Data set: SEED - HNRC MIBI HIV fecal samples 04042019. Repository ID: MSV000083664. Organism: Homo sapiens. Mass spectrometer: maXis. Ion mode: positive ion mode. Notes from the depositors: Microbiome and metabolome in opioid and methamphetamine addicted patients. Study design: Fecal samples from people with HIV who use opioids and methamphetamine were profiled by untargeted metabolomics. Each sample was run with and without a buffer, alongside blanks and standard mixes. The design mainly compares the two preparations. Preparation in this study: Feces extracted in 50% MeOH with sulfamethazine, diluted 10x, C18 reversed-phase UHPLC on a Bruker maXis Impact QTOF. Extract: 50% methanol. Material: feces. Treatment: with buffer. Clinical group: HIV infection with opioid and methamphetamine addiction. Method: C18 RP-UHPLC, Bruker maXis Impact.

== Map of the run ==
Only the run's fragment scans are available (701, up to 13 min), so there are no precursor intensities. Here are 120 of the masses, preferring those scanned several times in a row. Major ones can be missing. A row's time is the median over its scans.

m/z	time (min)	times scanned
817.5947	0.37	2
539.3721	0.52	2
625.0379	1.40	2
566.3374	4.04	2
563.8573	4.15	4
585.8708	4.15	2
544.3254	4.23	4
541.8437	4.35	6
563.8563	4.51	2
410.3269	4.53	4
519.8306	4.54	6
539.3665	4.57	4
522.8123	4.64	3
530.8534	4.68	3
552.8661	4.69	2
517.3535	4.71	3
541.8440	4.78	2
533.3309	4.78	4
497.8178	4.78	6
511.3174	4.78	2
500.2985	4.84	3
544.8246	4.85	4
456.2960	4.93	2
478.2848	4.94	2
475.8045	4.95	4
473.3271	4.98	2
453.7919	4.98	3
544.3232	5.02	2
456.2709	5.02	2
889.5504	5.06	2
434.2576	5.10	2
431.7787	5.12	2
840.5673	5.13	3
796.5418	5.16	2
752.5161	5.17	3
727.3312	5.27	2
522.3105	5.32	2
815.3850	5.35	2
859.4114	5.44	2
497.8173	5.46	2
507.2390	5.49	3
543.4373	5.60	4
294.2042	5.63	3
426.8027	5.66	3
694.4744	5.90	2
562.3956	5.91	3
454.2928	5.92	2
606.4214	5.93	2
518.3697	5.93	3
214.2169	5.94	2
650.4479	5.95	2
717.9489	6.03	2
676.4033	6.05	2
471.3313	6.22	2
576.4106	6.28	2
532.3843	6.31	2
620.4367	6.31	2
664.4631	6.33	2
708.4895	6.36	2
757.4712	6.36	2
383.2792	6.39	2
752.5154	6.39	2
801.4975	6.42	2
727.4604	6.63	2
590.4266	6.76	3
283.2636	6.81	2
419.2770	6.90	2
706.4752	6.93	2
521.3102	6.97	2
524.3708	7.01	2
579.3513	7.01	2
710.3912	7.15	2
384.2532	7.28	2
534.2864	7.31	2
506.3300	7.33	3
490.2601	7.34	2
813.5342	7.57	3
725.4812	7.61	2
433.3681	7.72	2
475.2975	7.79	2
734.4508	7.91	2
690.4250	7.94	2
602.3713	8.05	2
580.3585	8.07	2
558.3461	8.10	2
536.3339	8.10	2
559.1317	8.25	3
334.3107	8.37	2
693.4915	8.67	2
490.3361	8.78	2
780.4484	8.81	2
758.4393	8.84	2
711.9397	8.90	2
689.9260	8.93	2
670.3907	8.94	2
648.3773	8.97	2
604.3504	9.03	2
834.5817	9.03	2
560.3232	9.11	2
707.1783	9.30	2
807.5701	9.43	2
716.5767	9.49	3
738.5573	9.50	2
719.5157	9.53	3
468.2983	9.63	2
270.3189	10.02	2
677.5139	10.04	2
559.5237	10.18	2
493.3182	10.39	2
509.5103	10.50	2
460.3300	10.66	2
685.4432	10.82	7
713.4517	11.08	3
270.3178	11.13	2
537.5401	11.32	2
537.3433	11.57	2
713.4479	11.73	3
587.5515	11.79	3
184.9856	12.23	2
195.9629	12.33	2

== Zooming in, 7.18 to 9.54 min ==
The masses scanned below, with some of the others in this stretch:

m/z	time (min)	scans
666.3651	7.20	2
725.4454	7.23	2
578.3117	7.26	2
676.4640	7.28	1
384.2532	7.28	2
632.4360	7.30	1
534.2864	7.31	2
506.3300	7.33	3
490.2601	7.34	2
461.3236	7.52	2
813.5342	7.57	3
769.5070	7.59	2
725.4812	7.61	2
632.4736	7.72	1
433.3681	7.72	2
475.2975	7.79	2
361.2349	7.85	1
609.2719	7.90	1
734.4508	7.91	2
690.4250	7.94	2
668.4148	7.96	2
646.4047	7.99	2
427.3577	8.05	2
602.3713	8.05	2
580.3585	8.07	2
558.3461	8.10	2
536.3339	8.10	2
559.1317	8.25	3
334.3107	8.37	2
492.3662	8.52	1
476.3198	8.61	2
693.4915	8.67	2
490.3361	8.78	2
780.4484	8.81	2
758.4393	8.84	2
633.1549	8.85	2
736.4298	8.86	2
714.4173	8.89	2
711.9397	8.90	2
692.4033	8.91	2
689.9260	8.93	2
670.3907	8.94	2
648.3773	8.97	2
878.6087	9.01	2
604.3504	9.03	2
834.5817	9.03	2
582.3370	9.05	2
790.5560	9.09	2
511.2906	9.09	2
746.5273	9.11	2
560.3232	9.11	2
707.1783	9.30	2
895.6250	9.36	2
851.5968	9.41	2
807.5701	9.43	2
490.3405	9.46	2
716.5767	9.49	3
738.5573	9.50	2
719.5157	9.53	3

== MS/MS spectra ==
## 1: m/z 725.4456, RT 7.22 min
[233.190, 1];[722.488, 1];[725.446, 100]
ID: Ion C37H66NaO12+, likely [M+Na]+ of C37H66O12; structure open. Another ion of the same compound would help confirm this.

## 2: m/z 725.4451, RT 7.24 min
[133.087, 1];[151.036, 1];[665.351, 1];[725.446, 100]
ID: Ion C37H66NaO12+, likely [M+Na]+ of C37H66O12; structure open. Another ion of the same compound would help confirm this.
Assigned peaks:
  725.446 C37H66NaO12+ precursor
  151.036 C6H8NaO3+

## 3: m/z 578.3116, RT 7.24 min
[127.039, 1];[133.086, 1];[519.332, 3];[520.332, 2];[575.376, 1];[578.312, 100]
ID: Ion formula probably C29H49NNaO7S+. Another ion of the same compound would help confirm this.
Assigned peaks:
  578.312 C29H49NNaO7S+ precursor
  520.332 C29H46NO7+
  519.332 C28H48NaO7+
  127.039 C6H7O3+

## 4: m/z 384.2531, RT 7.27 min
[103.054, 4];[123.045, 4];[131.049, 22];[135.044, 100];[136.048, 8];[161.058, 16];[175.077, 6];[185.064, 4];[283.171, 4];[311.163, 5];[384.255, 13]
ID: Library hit: guineensine; C24H33NO3; [M+H]+; CC(C)CNC(=O)C=CC=CCCCCCCC=Cc1ccc2c(c1)OCO2. Chain, branch and double-bond positions are not determined. Class: Organoheterocyclic compounds / Benzodioxoles.
Assigned peaks:
  384.255 C24H34NO3+ precursor
  311.163 C20H23O3+
  283.171 C19H23O2+
  175.077 C11H11O2+
  135.044 C8H7O2+
  131.049 C9H7O+
  123.045 C7H7O2+
  103.054 C8H7+

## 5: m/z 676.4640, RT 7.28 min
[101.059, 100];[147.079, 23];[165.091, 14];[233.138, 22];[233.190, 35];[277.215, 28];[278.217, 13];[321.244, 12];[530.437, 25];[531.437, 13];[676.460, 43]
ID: Ion C35H66NO11+, likely [M+NH4]+ of C35H62O11; structure open. Class: Benzene and substituted derivatives.
Assigned peaks:
  676.460 C35H66NO11+ precursor
  321.244 C20H33O3+
  277.215 C18H29O2+
  233.190 C16H25O+
  233.138 C11H21O5+
  165.091 C10H13O2+
  147.079 C10H11O+
  101.059 C5H9O2+
Candidates for C35H62O11 [M+NH4]+, with the chance of each:
  CCC(=O)OCCOCCOCCOCCOCCOCCOCCOCCOCCOc1ccc(C(C)(C)CC(C)(C)C)cc1 (in silico): 0.11
  something else: 0.89

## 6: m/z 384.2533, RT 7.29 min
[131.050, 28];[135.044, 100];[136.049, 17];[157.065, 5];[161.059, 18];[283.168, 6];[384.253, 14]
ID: Putatively guineensine (C24H33NO3, [M+H]+): CC(C)CNC(=O)C=CC=CCCCCCCC=Cc1ccc2c(c1)OCO2 The spectrum does not place double bonds or branches. Compound class: Benzodioxoles.
Assigned peaks:
  384.253 C24H34NO3+ precursor
  283.168 C19H23O2+
  161.059 C10H9O2+
  157.065 C11H9O+
  135.044 C8H7O2+
  131.050 C9H7O+

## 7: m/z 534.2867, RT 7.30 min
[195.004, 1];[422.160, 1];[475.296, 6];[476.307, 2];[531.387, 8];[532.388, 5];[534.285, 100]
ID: Ion formula probably C27H45NNaO6S+. This scan alone may not settle the call.

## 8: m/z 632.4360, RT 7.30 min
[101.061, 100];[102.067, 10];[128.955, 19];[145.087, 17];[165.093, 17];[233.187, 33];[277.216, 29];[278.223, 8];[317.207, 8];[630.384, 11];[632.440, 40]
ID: Ion C33H62NO10+, likely [M+NH4]+ of C33H58O10; structure open.
Assigned peaks:
  632.440 C33H62NO10+ precursor
  277.216 C18H29O2+
  165.093 C10H13O2+
  145.087 C7H13O3+
  101.061 C5H9O2+
Candidates for C33H58O10 [M+NH4]+, with the chance of each:
  CCC(=O)OCCOCCOCCOCCOCCOCCOCCOCCOc1ccc(C(C)(C)CC(C)(C)C)cc1 (in silico): 0.08
  CCCCCCCCc1ccc(OCCOCCOCCOCCOCCOCCOCCOCCC(=O)OCC)cc1: 0.03
  something else: 0.89

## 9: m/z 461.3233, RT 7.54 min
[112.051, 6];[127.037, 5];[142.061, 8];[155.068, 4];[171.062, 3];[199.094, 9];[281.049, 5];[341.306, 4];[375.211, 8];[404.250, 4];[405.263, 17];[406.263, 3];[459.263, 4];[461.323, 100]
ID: Ion C26H46NaO5+, likely [M+Na]+ of C26H46O5; structure open. Class: Benzene and substituted derivatives.
Assigned peaks:
  461.323 C26H46NaO5+ precursor
  405.263 C22H38NaO5+
  341.306 C21H41O3+
  199.094 C8H16NaO4+
  171.062 C6H12NaO4+
  155.068 C6H12NaO3+
  127.037 C4H8NaO3+

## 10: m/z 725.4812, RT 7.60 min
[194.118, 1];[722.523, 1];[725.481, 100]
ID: Ion formula probably C38H70NaO11+. Another ion of the same compound would help confirm this.

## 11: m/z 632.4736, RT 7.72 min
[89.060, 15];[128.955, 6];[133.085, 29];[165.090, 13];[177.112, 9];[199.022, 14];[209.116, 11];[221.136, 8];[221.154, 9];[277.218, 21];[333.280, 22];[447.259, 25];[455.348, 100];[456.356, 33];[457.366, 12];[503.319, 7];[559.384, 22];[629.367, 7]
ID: The ion is C34H66NO9+. This scan alone may not settle the call.

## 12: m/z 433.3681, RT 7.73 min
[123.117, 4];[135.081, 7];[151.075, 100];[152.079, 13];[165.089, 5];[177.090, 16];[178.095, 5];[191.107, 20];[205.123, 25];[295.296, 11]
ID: Ion C28H49O3+, likely [M+H]+ of C28H48O3; structure open. Class: Prenol lipids.
Assigned peaks:
  205.123 C13H17O2+
  191.107 C12H15O2+
  151.075 C9H11O2+
  135.081 C9H11O+
  123.117 C9H15+

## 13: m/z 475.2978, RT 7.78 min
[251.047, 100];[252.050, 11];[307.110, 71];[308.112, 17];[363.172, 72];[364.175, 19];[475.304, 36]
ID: Ion C28H44O4P+, likely [M+H]+ of C28H43O4P; structure open. Class: Organic phosphoric acids and derivatives.
Assigned peaks:
  475.304 C28H44O4P+ precursor
  363.172 C20H28O4P+
  307.110 C16H20O4P+
  251.047 C12H12O4P+

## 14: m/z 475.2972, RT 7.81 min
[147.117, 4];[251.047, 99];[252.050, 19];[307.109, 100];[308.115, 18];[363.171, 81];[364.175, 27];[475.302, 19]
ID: Ion C28H44O4P+, likely [M+H]+ of C28H43O4P; structure open. Class: Organic phosphoric acids and derivatives.
Assigned peaks:
  475.302 C28H44O4P+ precursor
  363.171 C20H28O4P+
  307.109 C16H20O4P+
  251.047 C12H12O4P+
  147.117 C11H15+

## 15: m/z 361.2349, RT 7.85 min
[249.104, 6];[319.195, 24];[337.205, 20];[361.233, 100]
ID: Ion formula probably C20H34NaO4+. This scan alone may not settle the call.

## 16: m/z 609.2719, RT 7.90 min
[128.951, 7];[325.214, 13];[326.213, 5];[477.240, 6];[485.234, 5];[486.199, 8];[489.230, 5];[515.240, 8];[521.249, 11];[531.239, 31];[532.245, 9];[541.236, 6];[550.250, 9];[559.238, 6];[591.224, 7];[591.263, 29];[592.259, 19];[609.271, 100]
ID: Ion formula probably C35H37N4O6+. Class: Tetrapyrroles and derivatives.
Assigned peaks:
  609.271 C35H37N4O6+ precursor
  591.263 C35H35N4O5+
  559.238 C34H31N4O4+
  541.236 C32H33N2O6+
  531.239 C33H31N4O3+
  521.249 C33H33N2O4+
  515.240 C32H35O6+
  326.213 C21H28NO2+

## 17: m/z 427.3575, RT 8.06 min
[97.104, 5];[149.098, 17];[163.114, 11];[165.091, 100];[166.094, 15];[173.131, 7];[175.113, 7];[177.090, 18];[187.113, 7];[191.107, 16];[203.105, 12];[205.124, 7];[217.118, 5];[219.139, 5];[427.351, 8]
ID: The ion is C29H47O2+. Class: Prenol lipids.
Assigned peaks:
  219.139 C14H19O2+
  205.124 C13H17O2+
  191.107 C12H15O2+
  187.113 C13H15O+
  175.113 C12H15O+
  165.091 C10H13O2+
  163.114 C11H15O+
Candidates for C29H46O2 [M+H]+, with the chance of each:
  CC(C)=CCCC(C)=CCCC(C)CCCC1(C)CCc2c(C)c(O)c(C)c(C)c2O1: 0.48
  something else: 0.52

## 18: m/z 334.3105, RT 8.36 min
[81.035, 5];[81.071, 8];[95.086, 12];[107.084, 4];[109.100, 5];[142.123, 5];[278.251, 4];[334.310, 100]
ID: The ion is C22H40NO+.
Assigned peaks:
  334.310 C22H40NO+ precursor
  142.123 C8H16NO+
  95.086 C7H11+
  81.071 C6H9+
  81.035 C5H5O+

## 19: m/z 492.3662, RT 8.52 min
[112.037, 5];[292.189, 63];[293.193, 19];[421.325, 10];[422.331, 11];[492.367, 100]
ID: Ion C27H51NNaO5+, likely [M+Na]+ of C27H51NO5; structure open. Class: Carboxylic acids and derivatives.
Assigned peaks:
  492.367 C27H51NNaO5+ precursor
  422.331 C25H44NO4+
  292.189 C15H27NNaO3+
  112.037 C3H7NNaO2+

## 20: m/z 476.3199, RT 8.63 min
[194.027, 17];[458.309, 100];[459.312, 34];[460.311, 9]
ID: Ion formula probably C28H46NO3S+.
Assigned peaks:
  458.309 C28H44NO2S+
  194.027 C9H8NO2S+

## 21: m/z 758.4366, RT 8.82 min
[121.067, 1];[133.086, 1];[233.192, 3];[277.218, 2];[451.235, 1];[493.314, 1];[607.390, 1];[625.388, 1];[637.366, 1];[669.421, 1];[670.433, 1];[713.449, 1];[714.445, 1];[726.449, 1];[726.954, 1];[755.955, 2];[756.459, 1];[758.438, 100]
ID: Mass differences fit CO2 to 714.445. No formula scored well. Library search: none.

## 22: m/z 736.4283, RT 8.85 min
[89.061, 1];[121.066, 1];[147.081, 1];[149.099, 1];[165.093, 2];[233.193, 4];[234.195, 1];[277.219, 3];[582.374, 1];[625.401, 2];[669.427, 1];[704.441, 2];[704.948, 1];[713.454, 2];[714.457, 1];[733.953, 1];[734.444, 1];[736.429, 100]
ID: Low-mass fragments fit 121.066 C8H9O+, 89.061 C4H9O2+. Possible markers: 89.061 (polyethylene glycol unit). No formula scored well. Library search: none.

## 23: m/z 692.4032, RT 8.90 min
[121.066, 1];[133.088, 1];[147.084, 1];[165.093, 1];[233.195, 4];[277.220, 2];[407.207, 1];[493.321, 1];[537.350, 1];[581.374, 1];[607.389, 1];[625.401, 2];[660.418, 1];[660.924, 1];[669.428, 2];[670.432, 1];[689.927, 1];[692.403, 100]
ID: Low-mass fragments fit 121.066 C8H9O+. No formula scored well. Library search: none.

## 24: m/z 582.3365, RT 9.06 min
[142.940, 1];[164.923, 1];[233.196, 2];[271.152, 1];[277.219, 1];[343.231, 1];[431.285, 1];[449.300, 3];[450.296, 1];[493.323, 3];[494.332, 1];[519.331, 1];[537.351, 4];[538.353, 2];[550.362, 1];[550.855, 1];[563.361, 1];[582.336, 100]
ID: Mass differences fit C5H8O4 to 450.296. No formula scored well. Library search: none.

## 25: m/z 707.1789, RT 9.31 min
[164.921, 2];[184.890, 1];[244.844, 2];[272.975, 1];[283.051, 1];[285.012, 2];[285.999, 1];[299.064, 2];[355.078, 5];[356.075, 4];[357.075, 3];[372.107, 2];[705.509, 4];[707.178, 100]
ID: Ion formula probably C30H36NaO18+. This scan alone may not settle the call.
Assigned peaks:
  707.178 C30H36NaO18+ precursor
  299.064 C9H15O11+
  285.012 C7H9O12+

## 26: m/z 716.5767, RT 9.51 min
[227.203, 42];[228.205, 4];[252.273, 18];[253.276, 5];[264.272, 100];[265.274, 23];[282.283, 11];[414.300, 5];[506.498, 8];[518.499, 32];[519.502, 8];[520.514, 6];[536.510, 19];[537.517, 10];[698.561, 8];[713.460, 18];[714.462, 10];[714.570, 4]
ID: Ion formula probably C44H78NO6+. This scan alone may not settle the call. Much of the strong signal is not assigned to this ion.

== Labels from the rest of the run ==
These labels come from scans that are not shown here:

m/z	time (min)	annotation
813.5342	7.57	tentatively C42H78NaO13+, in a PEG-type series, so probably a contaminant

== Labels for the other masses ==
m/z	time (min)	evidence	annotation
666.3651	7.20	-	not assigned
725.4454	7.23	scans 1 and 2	probably C37H66O12 [M+Na]+
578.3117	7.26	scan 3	tentatively C29H49NNaO7S+
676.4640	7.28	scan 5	probably C35H62O11 [M+NH4]+
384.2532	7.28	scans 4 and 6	putatively guineensine or an isomer, C24H33NO3 [M+H]+
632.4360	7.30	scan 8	probably C33H58O10 [M+NH4]+
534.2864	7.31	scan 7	tentatively C27H45NNaO6S+
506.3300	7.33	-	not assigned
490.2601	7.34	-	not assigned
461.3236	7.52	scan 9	probably C26H46O5 [M+Na]+
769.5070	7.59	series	probably an ethoxylated polymer, in a series 44.026 Da apart in neutral mass
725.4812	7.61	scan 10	tentatively C38H70NaO11+, in a PEG-type series, so probably a contaminant
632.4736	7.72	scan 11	probably C34H66NO9+
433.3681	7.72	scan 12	probably C28H48O3 [M+H]+
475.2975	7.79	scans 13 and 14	probably C28H43O4P [M+H]+
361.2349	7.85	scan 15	tentatively C20H34NaO4+
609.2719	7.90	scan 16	tentatively C35H37N4O6+
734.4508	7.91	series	probably an ethoxylated polymer, in a series 44.026 Da apart in neutral mass
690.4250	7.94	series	probably an ethoxylated polymer, in a series 44.026 Da apart in neutral mass
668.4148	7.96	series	probably an ethoxylated polymer, in a series 44.026 Da apart in neutral mass
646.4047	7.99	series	probably an ethoxylated polymer, in a series 44.026 Da apart in neutral mass
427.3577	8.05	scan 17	C29H47O2+
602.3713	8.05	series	probably an ethoxylated polymer, in a series 44.026 Da apart in neutral mass
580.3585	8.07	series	probably an ethoxylated polymer, in a series 44.026 Da apart in neutral mass
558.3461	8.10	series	probably an ethoxylated polymer, in a series 44.026 Da apart in neutral mass
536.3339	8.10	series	probably an ethoxylated polymer, in a series 44.026 Da apart in neutral mass
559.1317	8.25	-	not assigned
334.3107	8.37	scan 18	C22H40NO+
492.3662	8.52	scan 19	probably C27H51NO5 [M+Na]+
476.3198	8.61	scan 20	tentatively C28H46NO3S+
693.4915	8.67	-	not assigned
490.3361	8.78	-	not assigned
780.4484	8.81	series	probably an ethoxylated polymer, in a series 44.026 Da apart in neutral mass
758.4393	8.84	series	probably an ethoxylated polymer, in a series 44.026 Da apart in neutral mass
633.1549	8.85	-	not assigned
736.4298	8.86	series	probably an ethoxylated polymer, in a series 44.026 Da apart in neutral mass
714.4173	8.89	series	probably an ethoxylated polymer, in a series 44.026 Da apart in neutral mass
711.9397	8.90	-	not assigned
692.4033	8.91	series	probably an ethoxylated polymer, in a series 44.026 Da apart in neutral mass
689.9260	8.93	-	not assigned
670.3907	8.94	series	probably an ethoxylated polymer, in a series 44.026 Da apart in neutral mass
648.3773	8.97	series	probably an ethoxylated polymer, in a series 44.026 Da apart in neutral mass
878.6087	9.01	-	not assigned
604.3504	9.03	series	probably an ethoxylated polymer, in a series 44.026 Da apart in neutral mass
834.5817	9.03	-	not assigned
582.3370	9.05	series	probably an ethoxylated polymer, in a series 44.026 Da apart in neutral mass
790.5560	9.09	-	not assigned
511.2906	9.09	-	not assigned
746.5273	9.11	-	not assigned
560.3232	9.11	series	probably an ethoxylated polymer, in a series 44.026 Da apart in neutral mass
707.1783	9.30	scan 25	tentatively C30H36NaO18+
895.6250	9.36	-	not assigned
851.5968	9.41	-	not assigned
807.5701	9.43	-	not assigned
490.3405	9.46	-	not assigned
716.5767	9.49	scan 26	tentatively C44H78NO6+ (the spectrum may be mixed)
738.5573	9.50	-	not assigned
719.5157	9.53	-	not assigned